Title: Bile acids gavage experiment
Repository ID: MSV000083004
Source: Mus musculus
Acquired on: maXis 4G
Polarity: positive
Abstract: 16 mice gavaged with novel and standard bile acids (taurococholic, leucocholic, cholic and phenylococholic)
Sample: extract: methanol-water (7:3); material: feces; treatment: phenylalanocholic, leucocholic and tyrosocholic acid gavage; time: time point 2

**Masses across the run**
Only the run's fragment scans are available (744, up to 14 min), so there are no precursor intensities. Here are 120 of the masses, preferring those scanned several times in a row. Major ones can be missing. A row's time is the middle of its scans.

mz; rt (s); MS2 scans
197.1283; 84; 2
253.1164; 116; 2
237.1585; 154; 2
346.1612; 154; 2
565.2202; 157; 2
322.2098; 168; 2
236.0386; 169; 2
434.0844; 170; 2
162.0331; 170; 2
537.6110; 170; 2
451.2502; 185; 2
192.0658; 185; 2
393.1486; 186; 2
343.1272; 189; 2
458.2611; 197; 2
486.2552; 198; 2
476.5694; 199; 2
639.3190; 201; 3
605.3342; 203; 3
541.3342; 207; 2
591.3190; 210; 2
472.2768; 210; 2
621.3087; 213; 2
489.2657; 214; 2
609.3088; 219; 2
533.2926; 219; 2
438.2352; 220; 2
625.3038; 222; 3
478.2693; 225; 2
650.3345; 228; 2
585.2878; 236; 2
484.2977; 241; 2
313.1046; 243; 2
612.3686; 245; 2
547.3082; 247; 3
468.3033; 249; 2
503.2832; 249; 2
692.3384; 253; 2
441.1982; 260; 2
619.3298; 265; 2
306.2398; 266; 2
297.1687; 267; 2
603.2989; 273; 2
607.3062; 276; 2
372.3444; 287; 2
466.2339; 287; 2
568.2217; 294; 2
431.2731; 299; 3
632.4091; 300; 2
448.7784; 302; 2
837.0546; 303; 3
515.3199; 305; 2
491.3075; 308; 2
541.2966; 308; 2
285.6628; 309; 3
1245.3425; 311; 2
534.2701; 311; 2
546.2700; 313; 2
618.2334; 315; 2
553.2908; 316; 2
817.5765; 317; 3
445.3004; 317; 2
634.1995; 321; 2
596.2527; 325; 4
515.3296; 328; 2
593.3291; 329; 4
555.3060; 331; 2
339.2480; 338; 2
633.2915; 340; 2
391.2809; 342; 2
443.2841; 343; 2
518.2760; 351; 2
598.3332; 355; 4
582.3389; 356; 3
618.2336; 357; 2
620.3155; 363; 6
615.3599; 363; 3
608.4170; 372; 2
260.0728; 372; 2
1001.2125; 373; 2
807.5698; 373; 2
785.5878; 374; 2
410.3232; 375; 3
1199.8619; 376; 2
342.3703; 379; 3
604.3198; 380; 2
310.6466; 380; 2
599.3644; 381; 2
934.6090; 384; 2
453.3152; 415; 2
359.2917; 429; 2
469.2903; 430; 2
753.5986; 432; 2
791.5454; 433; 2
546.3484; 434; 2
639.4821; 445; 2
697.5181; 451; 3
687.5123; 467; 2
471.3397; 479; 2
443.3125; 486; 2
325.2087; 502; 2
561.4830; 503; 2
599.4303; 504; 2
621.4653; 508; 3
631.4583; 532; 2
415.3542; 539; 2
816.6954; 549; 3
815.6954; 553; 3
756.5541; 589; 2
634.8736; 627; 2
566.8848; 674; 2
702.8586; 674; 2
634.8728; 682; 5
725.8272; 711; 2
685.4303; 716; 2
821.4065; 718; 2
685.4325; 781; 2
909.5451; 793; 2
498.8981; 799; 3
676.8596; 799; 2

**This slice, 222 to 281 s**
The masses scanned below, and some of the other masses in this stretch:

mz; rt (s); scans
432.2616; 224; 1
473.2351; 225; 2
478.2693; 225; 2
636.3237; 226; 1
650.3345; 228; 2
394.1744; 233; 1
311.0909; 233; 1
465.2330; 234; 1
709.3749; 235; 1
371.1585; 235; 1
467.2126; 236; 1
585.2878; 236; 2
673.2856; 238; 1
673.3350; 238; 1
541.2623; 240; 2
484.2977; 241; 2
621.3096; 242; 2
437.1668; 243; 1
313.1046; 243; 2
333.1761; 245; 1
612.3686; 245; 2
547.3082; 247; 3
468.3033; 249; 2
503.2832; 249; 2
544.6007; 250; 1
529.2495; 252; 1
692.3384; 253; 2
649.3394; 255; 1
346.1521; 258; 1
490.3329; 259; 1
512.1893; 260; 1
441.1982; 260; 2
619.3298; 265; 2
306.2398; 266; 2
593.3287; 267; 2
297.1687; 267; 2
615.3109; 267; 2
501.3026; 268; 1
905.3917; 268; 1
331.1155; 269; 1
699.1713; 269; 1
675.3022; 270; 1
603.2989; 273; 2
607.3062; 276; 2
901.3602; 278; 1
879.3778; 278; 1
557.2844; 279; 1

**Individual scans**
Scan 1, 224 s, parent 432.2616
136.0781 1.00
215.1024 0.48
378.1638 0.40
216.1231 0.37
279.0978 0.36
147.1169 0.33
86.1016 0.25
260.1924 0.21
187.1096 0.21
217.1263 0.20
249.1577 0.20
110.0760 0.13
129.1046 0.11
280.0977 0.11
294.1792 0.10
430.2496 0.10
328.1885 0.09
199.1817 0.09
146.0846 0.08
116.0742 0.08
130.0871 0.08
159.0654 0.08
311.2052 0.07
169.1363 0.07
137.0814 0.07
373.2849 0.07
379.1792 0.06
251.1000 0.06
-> Small ions: 147.1169 C11H15+, 130.0871 C6H12NO2+.

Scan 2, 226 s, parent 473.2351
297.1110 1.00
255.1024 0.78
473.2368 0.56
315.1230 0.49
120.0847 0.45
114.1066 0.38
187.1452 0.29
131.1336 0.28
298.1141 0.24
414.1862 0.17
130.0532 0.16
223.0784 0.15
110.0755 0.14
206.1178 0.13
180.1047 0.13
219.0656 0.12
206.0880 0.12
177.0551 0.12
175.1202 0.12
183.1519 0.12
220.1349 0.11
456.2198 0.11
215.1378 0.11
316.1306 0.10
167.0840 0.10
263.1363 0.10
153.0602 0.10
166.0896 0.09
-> Tentative composition C24H33N4O6+. This spectrum alone may not be enough to confirm it. (p = 0.54).
Assigned peaks:
- 130.0532 C8H6N2+•
- 175.1202 C6H15N4O2+
- 177.0551 C10H9O3+
- 187.1452 C9H19N2O2+
- 206.1178 C12H16NO2+
- 215.1378 C10H19N2O3+
- 220.1349 C13H18NO2+
- 255.1024 C16H15O3+
- 263.1363 C9H19N4O5+
- 315.1230 C18H19O5+
- 316.1306 C16H18N3O4+
- 473.2368 precursor

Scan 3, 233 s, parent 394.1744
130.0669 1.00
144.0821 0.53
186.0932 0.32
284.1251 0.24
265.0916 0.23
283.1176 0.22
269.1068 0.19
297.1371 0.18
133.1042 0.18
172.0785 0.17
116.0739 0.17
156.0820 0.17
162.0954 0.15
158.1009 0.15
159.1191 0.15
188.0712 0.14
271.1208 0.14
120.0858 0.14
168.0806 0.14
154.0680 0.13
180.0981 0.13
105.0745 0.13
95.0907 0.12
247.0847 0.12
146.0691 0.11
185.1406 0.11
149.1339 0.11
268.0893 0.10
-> Small ions: 156.0820 C11H10N+, 149.1339 C11H17+, 144.0821 C10H10N+.

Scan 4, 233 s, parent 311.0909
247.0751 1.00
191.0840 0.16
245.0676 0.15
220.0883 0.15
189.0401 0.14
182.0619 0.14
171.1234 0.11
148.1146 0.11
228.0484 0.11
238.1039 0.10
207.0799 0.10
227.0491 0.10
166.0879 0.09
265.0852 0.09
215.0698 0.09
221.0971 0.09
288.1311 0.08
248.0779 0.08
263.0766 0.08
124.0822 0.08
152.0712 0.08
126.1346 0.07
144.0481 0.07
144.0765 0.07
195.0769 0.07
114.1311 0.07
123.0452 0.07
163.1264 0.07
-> Likely formula C18H14O5 ([M+H]+, ion C18H15O5+). This scan alone may not settle the call. (p = 0.81).
Assigned peaks:
- 123.0452 C7H7O2+
- 207.0799 C15H11O+
- 215.0698 C13H11O3+ (loss of C5H4O2)
- 220.0883 C16H12O+•
- 221.0971 C16H13O+ (loss of C2H2O4)
- 247.0751 C17H11O2+ (loss of CH2O2 + H2O)
- 265.0852 C17H13O3+ (loss of CH2O2)

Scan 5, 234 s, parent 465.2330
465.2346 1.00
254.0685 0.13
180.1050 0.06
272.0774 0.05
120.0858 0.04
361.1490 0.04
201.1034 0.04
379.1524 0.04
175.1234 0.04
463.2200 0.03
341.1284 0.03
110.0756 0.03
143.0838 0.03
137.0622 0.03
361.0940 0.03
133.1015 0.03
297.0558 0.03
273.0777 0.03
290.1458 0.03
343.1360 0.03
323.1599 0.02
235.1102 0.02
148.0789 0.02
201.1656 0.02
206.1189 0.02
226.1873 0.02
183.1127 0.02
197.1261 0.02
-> Small ions: 133.1015 C10H13+.

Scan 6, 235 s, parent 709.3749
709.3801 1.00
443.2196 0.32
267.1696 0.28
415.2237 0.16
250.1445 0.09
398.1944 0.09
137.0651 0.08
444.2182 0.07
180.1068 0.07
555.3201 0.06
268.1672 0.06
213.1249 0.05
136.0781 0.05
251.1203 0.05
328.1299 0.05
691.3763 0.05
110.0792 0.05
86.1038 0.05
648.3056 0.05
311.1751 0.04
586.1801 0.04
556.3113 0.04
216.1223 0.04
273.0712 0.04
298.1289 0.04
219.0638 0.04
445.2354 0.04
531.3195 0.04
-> Unknown.

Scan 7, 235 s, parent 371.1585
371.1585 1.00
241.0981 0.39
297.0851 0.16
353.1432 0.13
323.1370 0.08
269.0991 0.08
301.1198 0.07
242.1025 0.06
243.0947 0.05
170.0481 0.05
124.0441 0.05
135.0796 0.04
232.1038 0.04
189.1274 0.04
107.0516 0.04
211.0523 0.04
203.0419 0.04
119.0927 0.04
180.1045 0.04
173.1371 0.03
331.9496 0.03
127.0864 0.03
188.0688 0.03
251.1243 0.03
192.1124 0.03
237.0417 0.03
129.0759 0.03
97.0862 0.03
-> Tentative composition C20H23N2O5+. This scan alone may not settle the call. (p = 0.78).
Assigned peaks:
- 127.0864 C6H11N2O+
- 135.0796 C9H11O+
- 170.0481 C10H6N2O+•
- 189.1274 C13H17O+
- 241.0981 C14H13N2O2+
- 297.0851 C16H13N2O4+ (loss of C4H10O)
- 301.1198 C16H17N2O4+ (loss of C4H6O)
- 323.1370 C19H19N2O3+ (loss of CH4O2)
- 371.1585 precursor

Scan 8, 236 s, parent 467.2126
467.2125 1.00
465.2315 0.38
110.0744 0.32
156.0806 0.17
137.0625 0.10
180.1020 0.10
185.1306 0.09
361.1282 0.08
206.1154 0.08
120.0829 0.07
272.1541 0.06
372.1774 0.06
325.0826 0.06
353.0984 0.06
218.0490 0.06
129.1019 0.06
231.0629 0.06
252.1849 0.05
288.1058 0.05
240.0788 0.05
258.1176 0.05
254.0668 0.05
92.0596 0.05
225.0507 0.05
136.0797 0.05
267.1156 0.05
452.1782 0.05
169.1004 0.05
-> The ion is C24H32N2NaO6+. Another ion of the same compound would help confirm this. (p = 0.91).
Assigned peaks:
- 129.1019 C6H13N2O+
- 156.0806 C11H10N+
- 169.1004 C13H13+
- 180.1020 C10H14NO2+
- 206.1154 C10H17NNaO2+
- 225.0507 C9H9N2O5+
- 254.0668 C11H12NO6+
- 267.1156 C21H15+
- 325.0826 C15H14N2NaO5+
- 353.0984 C18H18NaO6+
- 372.1774 C19H27NNaO5+ (loss of C5H5NO)
- 467.2125 precursor

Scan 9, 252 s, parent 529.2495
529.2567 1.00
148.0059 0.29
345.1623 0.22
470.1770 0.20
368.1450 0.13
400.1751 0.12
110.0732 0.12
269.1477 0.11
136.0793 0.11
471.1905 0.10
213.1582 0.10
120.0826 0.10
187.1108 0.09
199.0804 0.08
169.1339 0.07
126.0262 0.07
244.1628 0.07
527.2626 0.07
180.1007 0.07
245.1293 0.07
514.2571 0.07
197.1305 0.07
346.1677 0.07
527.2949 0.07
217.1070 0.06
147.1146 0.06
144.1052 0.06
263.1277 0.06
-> Precursor loses C3H9N to 470.1770.

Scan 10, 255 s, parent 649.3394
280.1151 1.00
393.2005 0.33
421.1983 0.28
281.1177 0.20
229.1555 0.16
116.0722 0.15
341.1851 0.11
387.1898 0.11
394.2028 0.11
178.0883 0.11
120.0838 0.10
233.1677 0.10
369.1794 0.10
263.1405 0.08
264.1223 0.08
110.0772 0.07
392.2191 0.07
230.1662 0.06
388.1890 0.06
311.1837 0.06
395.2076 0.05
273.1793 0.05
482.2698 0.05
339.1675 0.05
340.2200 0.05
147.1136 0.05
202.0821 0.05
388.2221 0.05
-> Likely formula C32H48N4O10 ([M+H]+, ion C32H49N4O10+). (p = 0.74).
Assigned peaks:
- 147.1136 C6H15N2O2+
- 202.0821 C7H12N3O4+
- 229.1555 C11H21N2O3+
- 230.1662 C14H20N3+
- 263.1405 C14H19N2O3+
- 264.1223 C14H18NO4+
- 273.1793 C13H25N2O4+
- 280.1151 C9H18N3O7+
- 388.1890 C20H26N3O5+
- 388.2221 C21H30N3O4+
- 392.2191 C20H30N3O5+
- 421.1983 C21H29N2O7+
- 482.2698 C20H40N3O10+

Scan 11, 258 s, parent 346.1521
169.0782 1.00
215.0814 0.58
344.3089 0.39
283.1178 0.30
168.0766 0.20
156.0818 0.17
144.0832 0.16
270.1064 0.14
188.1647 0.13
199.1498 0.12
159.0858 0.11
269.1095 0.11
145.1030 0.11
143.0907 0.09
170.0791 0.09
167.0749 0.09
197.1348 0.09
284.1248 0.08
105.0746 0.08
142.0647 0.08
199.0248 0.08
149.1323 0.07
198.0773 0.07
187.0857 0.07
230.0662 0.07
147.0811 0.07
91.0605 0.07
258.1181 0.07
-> Small ions: 156.0818 C11H10N+, 149.1323 C11H17+.

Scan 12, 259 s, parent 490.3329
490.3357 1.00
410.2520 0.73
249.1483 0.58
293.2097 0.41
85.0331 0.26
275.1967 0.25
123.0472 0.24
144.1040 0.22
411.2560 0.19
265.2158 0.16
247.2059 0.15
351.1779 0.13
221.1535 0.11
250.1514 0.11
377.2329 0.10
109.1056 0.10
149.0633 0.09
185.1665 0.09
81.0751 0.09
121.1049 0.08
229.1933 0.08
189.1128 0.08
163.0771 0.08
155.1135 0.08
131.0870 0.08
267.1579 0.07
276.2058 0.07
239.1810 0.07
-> Small ions: 131.0870 C10H11+.

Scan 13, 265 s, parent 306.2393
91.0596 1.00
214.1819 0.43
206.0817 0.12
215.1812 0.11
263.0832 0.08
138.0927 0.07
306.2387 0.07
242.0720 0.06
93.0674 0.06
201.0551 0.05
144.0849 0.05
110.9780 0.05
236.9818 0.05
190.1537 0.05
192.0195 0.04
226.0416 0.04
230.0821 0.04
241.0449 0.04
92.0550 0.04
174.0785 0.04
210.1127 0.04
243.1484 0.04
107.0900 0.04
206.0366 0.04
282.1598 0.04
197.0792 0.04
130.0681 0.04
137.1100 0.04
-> Tentative composition C19H32NO2+. This scan alone may not settle the call. Some main peaks are unassigned, so the spectrum may be mixed.

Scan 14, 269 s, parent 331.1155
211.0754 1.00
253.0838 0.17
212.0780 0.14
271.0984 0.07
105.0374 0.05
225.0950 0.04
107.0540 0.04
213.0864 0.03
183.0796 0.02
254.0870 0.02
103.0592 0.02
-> Tentative composition C18H19O6+. Another ion of the same compound would help confirm this. (p = 0.78).
Assigned peaks:
- 211.0754 C14H11O2+
- 271.0984 C16H15O4+ (loss of C2H4O2)

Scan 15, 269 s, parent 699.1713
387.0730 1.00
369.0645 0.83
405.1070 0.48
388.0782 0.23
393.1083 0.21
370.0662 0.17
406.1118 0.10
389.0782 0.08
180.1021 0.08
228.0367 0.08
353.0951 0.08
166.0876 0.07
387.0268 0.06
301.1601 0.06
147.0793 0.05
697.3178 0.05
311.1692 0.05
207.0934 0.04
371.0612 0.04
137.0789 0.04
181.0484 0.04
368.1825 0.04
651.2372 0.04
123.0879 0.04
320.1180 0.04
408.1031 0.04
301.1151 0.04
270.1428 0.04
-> Tentative composition C30H35O19+. (p = 0.76).
Assigned peaks:
- 181.0484 C9H9O4+
- 301.1601 C22H21O+
- 369.0645 C12H17O13+
- 371.0612 C15H15O11+
- 387.0730 C19H15O9+

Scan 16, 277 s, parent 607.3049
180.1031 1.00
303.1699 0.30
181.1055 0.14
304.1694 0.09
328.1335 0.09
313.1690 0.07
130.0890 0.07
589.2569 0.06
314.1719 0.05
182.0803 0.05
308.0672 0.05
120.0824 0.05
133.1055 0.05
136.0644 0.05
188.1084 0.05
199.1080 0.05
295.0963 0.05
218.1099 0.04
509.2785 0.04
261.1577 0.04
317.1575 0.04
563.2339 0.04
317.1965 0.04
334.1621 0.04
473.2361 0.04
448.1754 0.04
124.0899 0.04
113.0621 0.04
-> Likely formula C33H42N4O7 ([M+H]+, ion C33H43N4O7+). This scan alone may not settle the call. (p = 0.83).
Assigned peaks:
- 180.1031 C10H14NO2+
- 188.1084 C12H14NO+
- 199.1080 C9H15N2O3+
- 303.1699 C17H23N2O3+
- 304.1694 C21H22NO+
- 308.0672 C16H10N3O4+
- 313.1690 C22H21N2+
- 314.1719 C14H24N3O5+
- 328.1335 C22H18NO2+
- 334.1621 C13H24N3O7+
- 509.2785 C28H37N4O5+ (loss of C5H6O2)

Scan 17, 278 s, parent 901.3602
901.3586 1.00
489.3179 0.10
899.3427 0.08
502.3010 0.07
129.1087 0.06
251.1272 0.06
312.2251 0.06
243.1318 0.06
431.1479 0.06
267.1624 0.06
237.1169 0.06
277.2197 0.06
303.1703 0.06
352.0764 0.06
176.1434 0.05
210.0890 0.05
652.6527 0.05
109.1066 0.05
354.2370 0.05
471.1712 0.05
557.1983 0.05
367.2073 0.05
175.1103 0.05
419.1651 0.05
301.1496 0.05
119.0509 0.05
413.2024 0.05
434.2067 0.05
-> Tentative composition C48H54N4NaO12+. Another ion of the same compound would help confirm this. (p = 0.70).
Assigned peaks:
- 175.1103 C10H16NaO+
- 176.1434 C12H18N+
- 237.1169 C16H15NO+•
- 312.2251 C14H31N3NaO3+
- 901.3586 precursor

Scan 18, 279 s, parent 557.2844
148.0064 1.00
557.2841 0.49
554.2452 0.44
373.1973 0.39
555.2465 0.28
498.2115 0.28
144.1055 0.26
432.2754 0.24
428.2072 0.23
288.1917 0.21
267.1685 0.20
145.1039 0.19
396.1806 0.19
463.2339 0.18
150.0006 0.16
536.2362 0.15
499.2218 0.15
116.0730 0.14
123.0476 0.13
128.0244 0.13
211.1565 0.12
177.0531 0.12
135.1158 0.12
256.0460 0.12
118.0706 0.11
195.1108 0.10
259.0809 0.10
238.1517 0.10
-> Tentative composition C25H46N2NaO8S+. Another ion of the same compound would help confirm this. (p = 0.71).
Assigned peaks:
- 123.0476 C4H11O2S+
- 145.1039 C8H17S+
- 148.0064 C4H6NO3S+
- 177.0531 C8H10NaO3+
- 195.1108 C8H16N2NaO2+
- 256.0460 C10H10NO7+
- 267.1685 C12H24N2NaO3+
- 396.1806 C18H31NNaO5S+
- 498.2115 C22H37NNaO8S+ (loss of C3H9N)
- 499.2218 C22H38NNaO8S+•
- 557.2841 precursor

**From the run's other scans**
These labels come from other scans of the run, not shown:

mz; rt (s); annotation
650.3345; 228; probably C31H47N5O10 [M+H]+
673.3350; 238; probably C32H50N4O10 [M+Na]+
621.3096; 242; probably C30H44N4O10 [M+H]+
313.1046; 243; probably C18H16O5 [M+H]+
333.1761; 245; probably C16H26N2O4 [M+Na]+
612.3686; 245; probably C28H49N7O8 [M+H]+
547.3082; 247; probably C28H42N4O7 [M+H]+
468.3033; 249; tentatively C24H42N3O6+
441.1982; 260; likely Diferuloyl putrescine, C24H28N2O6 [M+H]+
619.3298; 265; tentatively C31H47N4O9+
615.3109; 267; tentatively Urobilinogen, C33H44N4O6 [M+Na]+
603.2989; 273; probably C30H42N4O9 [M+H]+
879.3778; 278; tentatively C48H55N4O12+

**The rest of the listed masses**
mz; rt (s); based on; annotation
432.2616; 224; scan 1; unassigned
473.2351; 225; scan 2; tentatively C24H33N4O6+
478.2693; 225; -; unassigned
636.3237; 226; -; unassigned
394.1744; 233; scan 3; unassigned
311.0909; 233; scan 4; probably C18H14O5 [M+H]+
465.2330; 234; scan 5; unassigned
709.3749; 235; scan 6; unassigned
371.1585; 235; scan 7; tentatively C20H23N2O5+
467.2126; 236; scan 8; probably C24H32N2NaO6+
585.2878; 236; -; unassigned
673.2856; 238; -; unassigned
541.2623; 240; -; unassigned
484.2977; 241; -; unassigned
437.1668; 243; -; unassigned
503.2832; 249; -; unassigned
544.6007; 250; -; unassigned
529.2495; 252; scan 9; unassigned
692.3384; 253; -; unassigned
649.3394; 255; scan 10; probably C32H48N4O10 [M+H]+
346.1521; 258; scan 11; unassigned
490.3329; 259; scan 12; unassigned
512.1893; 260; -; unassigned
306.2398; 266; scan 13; tentatively C19H32NO2+ (the spectrum may be mixed)
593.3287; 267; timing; probably [M+H]+ of the molecule that gives 615.3109 (tentatively Urobilinogen)
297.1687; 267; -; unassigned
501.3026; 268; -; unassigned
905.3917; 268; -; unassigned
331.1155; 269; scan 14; tentatively C18H19O6+
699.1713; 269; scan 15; tentatively C30H35O19+
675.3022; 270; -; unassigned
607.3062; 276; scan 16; probably C33H42N4O7 [M+H]+
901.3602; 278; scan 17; tentatively C48H54N4NaO12+
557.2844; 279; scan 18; tentatively C25H46N2NaO8S+

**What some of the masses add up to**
- At 267 s, 2 masses probably come from one molecule, tentatively Urobilinogen (C33H44N4O6): 615.3109 [M+Na]+ and 593.3287 [M+H]+.